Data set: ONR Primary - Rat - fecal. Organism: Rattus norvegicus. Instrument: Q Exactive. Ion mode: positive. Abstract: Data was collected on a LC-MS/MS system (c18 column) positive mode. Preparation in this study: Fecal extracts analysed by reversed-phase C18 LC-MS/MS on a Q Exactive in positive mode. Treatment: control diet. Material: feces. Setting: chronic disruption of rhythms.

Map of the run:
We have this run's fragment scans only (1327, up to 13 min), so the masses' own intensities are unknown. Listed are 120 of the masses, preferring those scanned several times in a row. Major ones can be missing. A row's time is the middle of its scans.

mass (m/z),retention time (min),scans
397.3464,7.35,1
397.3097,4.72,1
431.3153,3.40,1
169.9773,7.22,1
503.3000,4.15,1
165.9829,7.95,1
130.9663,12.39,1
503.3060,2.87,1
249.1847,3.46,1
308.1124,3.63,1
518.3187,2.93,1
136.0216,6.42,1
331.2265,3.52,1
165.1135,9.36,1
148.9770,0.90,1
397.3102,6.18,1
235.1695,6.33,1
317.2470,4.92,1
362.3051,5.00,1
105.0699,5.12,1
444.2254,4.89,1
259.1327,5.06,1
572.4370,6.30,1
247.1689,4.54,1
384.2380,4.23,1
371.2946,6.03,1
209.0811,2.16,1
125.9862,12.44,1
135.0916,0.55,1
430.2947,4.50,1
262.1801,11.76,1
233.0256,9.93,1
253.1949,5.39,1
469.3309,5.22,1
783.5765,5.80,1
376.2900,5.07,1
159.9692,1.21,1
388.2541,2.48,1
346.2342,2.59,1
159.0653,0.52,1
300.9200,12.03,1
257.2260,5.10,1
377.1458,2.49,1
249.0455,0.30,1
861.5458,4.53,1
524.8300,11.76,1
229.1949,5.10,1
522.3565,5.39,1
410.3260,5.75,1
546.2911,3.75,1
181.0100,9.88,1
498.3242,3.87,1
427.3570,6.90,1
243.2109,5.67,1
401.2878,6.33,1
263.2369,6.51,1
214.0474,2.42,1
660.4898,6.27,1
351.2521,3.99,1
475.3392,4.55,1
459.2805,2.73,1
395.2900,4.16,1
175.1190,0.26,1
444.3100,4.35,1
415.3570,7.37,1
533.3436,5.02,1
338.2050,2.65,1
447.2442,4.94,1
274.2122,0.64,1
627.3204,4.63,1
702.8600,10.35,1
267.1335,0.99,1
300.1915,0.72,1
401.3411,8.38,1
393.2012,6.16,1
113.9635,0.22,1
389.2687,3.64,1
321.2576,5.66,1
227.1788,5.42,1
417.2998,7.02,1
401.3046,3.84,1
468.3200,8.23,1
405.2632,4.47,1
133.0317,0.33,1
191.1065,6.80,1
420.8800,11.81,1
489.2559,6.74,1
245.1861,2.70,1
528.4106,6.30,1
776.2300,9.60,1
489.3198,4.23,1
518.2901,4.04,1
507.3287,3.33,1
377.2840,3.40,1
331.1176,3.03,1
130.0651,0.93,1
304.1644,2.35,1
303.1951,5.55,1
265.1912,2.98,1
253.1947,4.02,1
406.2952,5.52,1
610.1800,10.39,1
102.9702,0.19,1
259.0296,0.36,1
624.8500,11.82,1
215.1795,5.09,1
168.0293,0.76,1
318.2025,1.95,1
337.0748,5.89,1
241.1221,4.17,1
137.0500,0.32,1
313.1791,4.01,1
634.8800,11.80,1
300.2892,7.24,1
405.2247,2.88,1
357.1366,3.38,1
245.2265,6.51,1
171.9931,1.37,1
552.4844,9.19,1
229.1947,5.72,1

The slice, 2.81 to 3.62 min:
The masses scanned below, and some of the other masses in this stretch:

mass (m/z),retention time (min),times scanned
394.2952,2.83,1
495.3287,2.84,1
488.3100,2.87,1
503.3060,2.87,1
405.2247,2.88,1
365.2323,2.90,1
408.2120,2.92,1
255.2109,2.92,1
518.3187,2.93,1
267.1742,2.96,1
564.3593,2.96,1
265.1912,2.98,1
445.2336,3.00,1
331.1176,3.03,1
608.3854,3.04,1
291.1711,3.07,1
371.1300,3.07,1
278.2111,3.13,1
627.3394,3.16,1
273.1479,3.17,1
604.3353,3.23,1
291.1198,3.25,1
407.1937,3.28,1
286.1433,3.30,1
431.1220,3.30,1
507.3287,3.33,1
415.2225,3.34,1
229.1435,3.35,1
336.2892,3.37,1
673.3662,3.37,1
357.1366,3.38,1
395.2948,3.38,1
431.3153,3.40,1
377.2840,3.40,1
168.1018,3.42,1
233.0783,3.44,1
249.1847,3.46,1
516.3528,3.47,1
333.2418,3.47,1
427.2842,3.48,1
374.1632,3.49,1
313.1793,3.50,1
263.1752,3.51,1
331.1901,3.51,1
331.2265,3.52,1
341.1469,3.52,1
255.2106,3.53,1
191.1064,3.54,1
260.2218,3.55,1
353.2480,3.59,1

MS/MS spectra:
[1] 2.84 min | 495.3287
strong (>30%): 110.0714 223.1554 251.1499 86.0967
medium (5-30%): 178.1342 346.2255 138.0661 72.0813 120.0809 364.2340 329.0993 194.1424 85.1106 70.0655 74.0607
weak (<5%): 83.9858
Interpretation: C24H43N6O5+; most likely C24H42N6O5 as [M+H]+. No structure assigned.
Peaks: 364.2340: C18H30N5O3+; 251.1499: C12H19N4O2+; 223.1554: C11H19N4O+; 178.1342: C10H16N3+; 138.0661: C6H8N3O+; 120.0809: C8H10N+; 110.0714: C5H8N3+; 86.0967: C5H12N+; 74.0607: C3H8NO+; 72.0813: C4H10N+; 70.0655: C4H8N+

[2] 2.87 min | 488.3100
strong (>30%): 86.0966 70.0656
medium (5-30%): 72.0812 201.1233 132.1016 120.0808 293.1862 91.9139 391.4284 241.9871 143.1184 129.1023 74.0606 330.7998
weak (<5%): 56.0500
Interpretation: Fragments with one fitting formula: 143.1184 C7H15N2O+, 129.1023 C6H13N2O+, 120.0808 C8H10N+, 86.0966 C5H12N+, 74.0606 C3H8NO+, 72.0812 C4H10N+, 70.0656 C4H8N+. No confident formula. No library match.

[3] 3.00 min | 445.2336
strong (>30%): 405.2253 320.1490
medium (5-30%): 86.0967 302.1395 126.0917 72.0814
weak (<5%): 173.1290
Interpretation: Fragments with one fitting formula: 126.0917 C7H12NO+, 86.0967 C5H12N+, 72.0814 C4H10N+. No confident formula. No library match.

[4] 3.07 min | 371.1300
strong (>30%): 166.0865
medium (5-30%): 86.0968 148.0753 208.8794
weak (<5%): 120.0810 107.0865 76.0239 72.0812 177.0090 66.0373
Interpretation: Fragments with one fitting formula: 86.0968 C5H12N+. Candidate ion formulas, none certain: C15H24N4O3PS+, score 0.12. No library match.

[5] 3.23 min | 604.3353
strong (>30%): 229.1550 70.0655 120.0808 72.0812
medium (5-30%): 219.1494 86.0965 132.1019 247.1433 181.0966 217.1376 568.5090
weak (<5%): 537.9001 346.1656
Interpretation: C30H46N5O8+; most likely C30H45N5O8 as [M+H]+. No structure assigned. Class: Polypeptides.
Peaks: 346.1656: C19H24NO5+; 229.1550: C11H21N2O3+; 219.1494: C13H19N2O+; 181.0966: C9H13N2O2+; 132.1019: C6H14NO2+; 120.0808: C8H10N+; 86.0965: C5H12N+; 72.0812: C4H10N+; 70.0655: C4H8N+

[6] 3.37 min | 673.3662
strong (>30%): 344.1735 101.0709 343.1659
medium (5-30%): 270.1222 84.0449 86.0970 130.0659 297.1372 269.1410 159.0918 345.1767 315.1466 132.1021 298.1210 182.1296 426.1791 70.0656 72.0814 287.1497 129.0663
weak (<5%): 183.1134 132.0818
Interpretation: C32H49N8O8+; most likely C32H48N8O8 as [M+H]+. No structure assigned. A better scan would help confirm this.
Peaks: 297.1372: C18H19NO3+•; 183.1134: C9H15N2O2+; 182.1296: C9H16N3O+; 159.0918: C10H11N2+; 132.1021: C6H14NO2+; 132.0818: C9H10N+; 130.0659: C9H8N+; 129.0663: C5H9N2O2+; 101.0709: C4H9N2O+; 86.0970: C5H12N+; 84.0449: C4H6NO+; 72.0814: C4H10N+; 70.0656: C4H8N+

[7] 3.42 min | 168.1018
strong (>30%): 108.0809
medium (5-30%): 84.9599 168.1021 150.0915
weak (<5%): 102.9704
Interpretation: C9H14NO2+; most likely C9H13NO2 as [M+H]+. No structure assigned.
Peaks: 168.1021: C9H14NO2+ precursor; 150.0915: C9H12NO+; 108.0809: C7H10N+

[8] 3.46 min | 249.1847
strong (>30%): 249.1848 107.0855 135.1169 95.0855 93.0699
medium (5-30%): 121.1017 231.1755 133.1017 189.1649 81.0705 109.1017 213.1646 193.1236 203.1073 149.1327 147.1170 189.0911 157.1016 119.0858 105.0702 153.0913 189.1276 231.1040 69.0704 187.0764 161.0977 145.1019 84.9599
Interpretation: Ion formula C16H25O2+; adduct and structure open.
Peaks: 249.1848: C16H25O2+ precursor; 231.1755: C16H23O+; 213.1646: C16H21+; 189.1649: C14H21+; 189.1276: C13H17O+; 153.0913: C9H13O2+; 149.1327: C11H17+; 147.1170: C11H15+; 145.1019: C11H13+; 135.1169: C10H15+; 133.1017: C10H13+; 121.1017: C9H13+; 119.0858: C9H11+; 109.1017: C8H13+; 107.0855: C8H11+; 105.0702: C8H9+; 95.0855: C7H11+; 93.0699: C7H9+; 81.0705: C6H9+; 69.0704: C5H9+

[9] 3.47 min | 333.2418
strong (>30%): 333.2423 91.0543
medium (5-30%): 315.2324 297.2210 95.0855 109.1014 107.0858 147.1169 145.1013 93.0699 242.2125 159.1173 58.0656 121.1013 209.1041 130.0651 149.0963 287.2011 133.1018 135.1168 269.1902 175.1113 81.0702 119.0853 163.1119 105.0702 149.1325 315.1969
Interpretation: Ion formula C21H33O3+; adduct and structure open.
Peaks: 333.2423: C21H33O3+ precursor; 315.2324: C21H31O2+; 297.2210: C21H29O+; 287.2011: C19H27O2+; 269.1902: C19H25O+; 175.1113: C12H15O+; 163.1119: C11H15O+; 159.1173: C12H15+; 149.1325: C11H17+; 149.0963: C10H13O+; 147.1169: C11H15+; 145.1013: C11H13+; 135.1168: C10H15+; 133.1018: C10H13+; 121.1013: C9H13+; 119.0853: C9H11+; 109.1014: C8H13+; 107.0858: C8H11+; 105.0702: C8H9+; 95.0855: C7H11+; 93.0699: C7H9+; 91.0543: C7H7+; 81.0702: C6H9+

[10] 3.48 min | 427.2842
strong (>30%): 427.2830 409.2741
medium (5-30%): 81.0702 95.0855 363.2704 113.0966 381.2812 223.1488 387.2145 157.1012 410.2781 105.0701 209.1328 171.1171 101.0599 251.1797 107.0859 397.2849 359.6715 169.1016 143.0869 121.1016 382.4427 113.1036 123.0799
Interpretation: Ion formula C27H39O4+; adduct and structure open.
Peaks: 427.2830: C27H39O4+ precursor; 409.2741: C27H37O3+; 251.1797: C19H23+; 223.1488: C17H19+; 209.1328: C16H17+; 171.1171: C13H15+; 169.1016: C13H13+; 157.1012: C12H13+; 123.0799: C8H11O+; 121.1016: C9H13+; 113.0966: C7H13O+; 107.0859: C8H11+; 105.0701: C8H9+; 101.0599: C5H9O2+; 95.0855: C7H11+; 81.0702: C6H9+

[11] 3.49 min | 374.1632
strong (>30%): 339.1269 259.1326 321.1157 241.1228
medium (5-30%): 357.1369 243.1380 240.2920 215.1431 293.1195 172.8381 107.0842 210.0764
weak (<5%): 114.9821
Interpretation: C17H28NO6S+; most likely C17H24O6S as [M+NH4]+. No structure assigned.
Peaks: 357.1369: C17H25O6S+; 339.1269: C17H23O5S+; 321.1157: C17H21O4S+; 259.1326: C16H19O3+; 243.1380: C16H19O2+; 241.1228: C16H17O2+; 215.1431: C15H19O+; 210.0764: C10H12NO4+

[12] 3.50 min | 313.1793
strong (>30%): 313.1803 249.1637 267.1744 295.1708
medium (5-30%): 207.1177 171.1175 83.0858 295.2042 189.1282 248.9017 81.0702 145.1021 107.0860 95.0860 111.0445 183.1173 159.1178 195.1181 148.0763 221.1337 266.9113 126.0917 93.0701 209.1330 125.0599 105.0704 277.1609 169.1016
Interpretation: Ion formula C20H25O3+; adduct and structure open.
Peaks: 313.1803: C20H25O3+ precursor; 295.1708: C20H23O2+; 267.1744: C19H23O+; 249.1637: C19H21+; 221.1337: C17H17+; 209.1330: C16H17+; 207.1177: C16H15+; 189.1282: C13H17O+; 183.1173: C14H15+; 171.1175: C13H15+; 169.1016: C13H13+; 159.1178: C12H15+; 145.1021: C11H13+; 125.0599: C7H9O2+; 111.0445: C6H7O2+; 107.0860: C8H11+; 105.0704: C8H9+; 95.0860: C7H11+; 93.0701: C7H9+; 83.0858: C6H11+; 81.0702: C6H9+

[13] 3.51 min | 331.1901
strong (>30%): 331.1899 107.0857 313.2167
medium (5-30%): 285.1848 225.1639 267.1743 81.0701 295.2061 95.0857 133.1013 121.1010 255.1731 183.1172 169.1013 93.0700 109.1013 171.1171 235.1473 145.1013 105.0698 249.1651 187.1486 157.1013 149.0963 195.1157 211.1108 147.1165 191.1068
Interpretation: Ion formula C20H27O4+; adduct and structure open.
Peaks: 331.1899: C20H27O4+ precursor; 285.1848: C19H25O2+; 267.1743: C19H23O+; 249.1651: C19H21+; 235.1473: C18H19+; 225.1639: C17H21+; 191.1068: C12H15O2+; 187.1486: C14H19+; 183.1172: C14H15+; 171.1171: C13H15+; 169.1013: C13H13+; 157.1013: C12H13+; 149.0963: C10H13O+; 147.1165: C11H15+; 145.1013: C11H13+; 133.1013: C10H13+; 121.1010: C9H13+; 109.1013: C8H13+; 107.0857: C8H11+; 105.0698: C8H9+; 95.0857: C7H11+; 93.0700: C7H9+; 81.0701: C6H9+

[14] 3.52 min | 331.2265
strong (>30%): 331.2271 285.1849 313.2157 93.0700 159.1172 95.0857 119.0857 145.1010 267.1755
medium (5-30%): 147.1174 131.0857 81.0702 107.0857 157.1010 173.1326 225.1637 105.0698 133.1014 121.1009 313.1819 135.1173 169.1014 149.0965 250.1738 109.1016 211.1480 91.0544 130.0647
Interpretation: C21H31O3+; most likely C21H30O3 as [M+H]+. No structure assigned.
Structure candidates for C21H30O3 [M+H]+, most likely first: Bezisterim, C#CC1(O)CCC2C3C(O)C=C4CC(O)CCC4(C)C3CCC21C: 0.41; Dehydroepiandrosterone acetate, CC(=O)OC1CCC2(C)C(=CCC3C4CCC(=O)C4(C)CCC32)C1: 0.05; 16,17-Epoxypregnenolone, CC(=O)C12OC1CC1C3CC=C4CC(O)CCC4(C)C3CCC12C: 0.05; CC1OC(=O)C23CCC4C(CC=C5CC(O)CCC54C)C2CCC13: 0.05; something else: 0.44
Peaks: 331.2271: C21H31O3+ precursor; 313.2157: C21H29O2+; 285.1849: C19H25O2+; 267.1755: C19H23O+; 225.1637: C17H21+; 211.1480: C16H19+; 173.1326: C13H17+; 169.1014: C13H13+; 159.1172: C12H15+; 157.1010: C12H13+; 149.0965: C10H13O+; 147.1174: C11H15+; 145.1010: C11H13+; 135.1173: C10H15+; 133.1014: C10H13+; 131.0857: C10H11+; 121.1009: C9H13+; 119.0857: C9H11+; 109.1016: C8H13+; 107.0857: C8H11+; 105.0698: C8H9+; 95.0857: C7H11+; 93.0700: C7H9+; 91.0544: C7H7+; 81.0702: C6H9+

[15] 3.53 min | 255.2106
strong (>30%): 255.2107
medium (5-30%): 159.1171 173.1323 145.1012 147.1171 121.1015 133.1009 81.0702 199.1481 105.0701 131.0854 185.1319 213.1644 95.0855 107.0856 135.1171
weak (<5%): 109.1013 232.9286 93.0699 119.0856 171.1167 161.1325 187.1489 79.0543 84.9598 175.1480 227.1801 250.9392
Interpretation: Ion formula C19H27+; adduct and structure open.
Peaks: 255.2107: C19H27+ precursor; 227.1801: C17H23+; 213.1644: C16H21+; 199.1481: C15H19+; 187.1489: C14H19+; 185.1319: C14H17+; 175.1480: C13H19+; 173.1323: C13H17+; 171.1167: C13H15+; 161.1325: C12H17+; 159.1171: C12H15+; 147.1171: C11H15+; 145.1012: C11H13+; 135.1171: C10H15+; 133.1009: C10H13+; 131.0854: C10H11+; 121.1015: C9H13+; 119.0856: C9H11+; 109.1013: C8H13+; 107.0856: C8H11+; 105.0701: C8H9+; 95.0855: C7H11+; 93.0699: C7H9+; 81.0702: C6H9+; 79.0543: C6H7+

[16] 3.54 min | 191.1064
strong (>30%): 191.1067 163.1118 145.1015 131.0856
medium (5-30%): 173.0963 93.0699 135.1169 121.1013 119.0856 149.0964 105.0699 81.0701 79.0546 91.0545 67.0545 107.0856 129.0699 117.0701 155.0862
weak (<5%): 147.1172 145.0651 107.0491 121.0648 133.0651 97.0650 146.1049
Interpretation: Ion formula C12H15O2+; adduct and structure open.
Peaks: 191.1067: C12H15O2+ precursor; 173.0963: C12H13O+; 163.1118: C11H15O+; 155.0862: C12H11+; 149.0964: C10H13O+; 147.1172: C11H15+; 145.1015: C11H13+; 145.0651: C10H9O+; 135.1169: C10H15+; 133.0651: C9H9O+; 131.0856: C10H11+; 129.0699: C10H9+; 121.1013: C9H13+; 121.0648: C8H9O+; 119.0856: C9H11+; 117.0701: C9H9+; 107.0856: C8H11+; 107.0491: C7H7O+; 105.0699: C8H9+; 97.0650: C6H9O+; 93.0699: C7H9+; 91.0545: C7H7+; 81.0701: C6H9+; 79.0546: C6H7+; 67.0545: C5H7+

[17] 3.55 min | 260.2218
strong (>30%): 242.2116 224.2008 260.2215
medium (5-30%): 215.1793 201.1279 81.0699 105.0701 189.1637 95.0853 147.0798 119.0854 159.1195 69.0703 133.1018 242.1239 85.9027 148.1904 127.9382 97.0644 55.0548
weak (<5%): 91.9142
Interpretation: C14H30NO3+; most likely C14H29NO3 as [M+H]+. No structure assigned. Class: Fatty Acyls.
Peaks: 260.2215: C14H30NO3+ precursor; 242.2116: C14H28NO2+; 224.2008: C14H26NO+; 189.1637: C14H21+; 133.1018: C10H13+; 119.0854: C9H11+; 105.0701: C8H9+; 97.0644: C6H9O+; 95.0853: C7H11+; 81.0699: C6H9+; 69.0703: C5H9+; 55.0548: C4H7+

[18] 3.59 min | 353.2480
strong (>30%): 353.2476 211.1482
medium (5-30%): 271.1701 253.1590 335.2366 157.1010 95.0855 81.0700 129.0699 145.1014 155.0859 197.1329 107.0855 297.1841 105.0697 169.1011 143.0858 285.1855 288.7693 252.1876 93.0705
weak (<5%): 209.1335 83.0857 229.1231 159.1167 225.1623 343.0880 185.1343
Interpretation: Ion formula C24H33O2+; adduct and structure open. May be an in-source fragment.
Peaks: 353.2476: C24H33O2+ precursor; 335.2366: C24H31O+; 297.1841: C20H25O2+; 285.1855: C19H25O2+; 271.1701: C18H23O2+; 253.1590: C18H21O+; 252.1876: C19H24+•; 229.1231: C15H17O2+; 211.1482: C16H19+; 209.1335: C16H17+; 197.1329: C15H17+; 169.1011: C13H13+; 159.1167: C12H15+; 157.1010: C12H13+; 155.0859: C12H11+; 145.1014: C11H13+; 143.0858: C11H11+; 129.0699: C10H9+; 107.0855: C8H11+; 105.0697: C8H9+; 95.0855: C7H11+; 93.0705: C7H9+; 83.0857: C6H11+; 81.0700: C6H9+

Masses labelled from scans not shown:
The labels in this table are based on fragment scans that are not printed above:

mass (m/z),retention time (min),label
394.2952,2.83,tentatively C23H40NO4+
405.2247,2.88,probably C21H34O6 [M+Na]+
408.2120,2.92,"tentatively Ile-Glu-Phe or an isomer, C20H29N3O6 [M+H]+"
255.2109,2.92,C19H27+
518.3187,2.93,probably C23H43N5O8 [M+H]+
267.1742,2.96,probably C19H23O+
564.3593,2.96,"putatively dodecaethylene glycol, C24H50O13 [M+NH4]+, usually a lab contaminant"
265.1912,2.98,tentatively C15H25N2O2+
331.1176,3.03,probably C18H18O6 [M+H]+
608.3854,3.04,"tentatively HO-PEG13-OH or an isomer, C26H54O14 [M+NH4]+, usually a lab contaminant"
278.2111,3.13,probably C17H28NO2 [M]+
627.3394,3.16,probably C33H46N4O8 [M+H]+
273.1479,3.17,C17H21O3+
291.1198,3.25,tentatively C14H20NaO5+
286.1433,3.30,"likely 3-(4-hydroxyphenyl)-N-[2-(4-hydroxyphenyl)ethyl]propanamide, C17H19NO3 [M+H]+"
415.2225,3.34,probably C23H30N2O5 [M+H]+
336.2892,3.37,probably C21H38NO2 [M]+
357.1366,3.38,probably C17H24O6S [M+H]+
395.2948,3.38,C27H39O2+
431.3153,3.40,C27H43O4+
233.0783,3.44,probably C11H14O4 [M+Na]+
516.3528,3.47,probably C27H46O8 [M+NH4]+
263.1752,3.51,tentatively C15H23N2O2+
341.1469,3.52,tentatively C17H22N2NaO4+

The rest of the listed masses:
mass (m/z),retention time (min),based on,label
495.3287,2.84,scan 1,probably C24H42N6O5 [M+H]+
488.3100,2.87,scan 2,unknown
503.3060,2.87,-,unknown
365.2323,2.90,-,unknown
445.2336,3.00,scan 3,unknown
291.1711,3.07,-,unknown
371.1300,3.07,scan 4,unknown
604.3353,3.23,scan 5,probably C30H45N5O8 [M+H]+
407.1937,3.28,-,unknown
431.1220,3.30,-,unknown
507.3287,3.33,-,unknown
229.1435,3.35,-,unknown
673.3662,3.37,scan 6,probably C32H48N8O8 [M+H]+
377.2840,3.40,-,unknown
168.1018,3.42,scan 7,probably C9H13NO2 [M+H]+
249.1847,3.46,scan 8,C16H25O2+
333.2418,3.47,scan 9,C21H33O3+
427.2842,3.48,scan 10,C27H39O4+
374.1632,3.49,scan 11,probably C17H24O6S [M+NH4]+
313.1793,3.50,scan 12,C20H25O3+
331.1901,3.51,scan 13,C20H27O4+
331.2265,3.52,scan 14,probably C21H30O3 [M+H]+
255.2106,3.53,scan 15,C19H27+
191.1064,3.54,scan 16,C12H15O2+
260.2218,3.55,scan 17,probably C14H29NO3 [M+H]+
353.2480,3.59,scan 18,C24H33O2+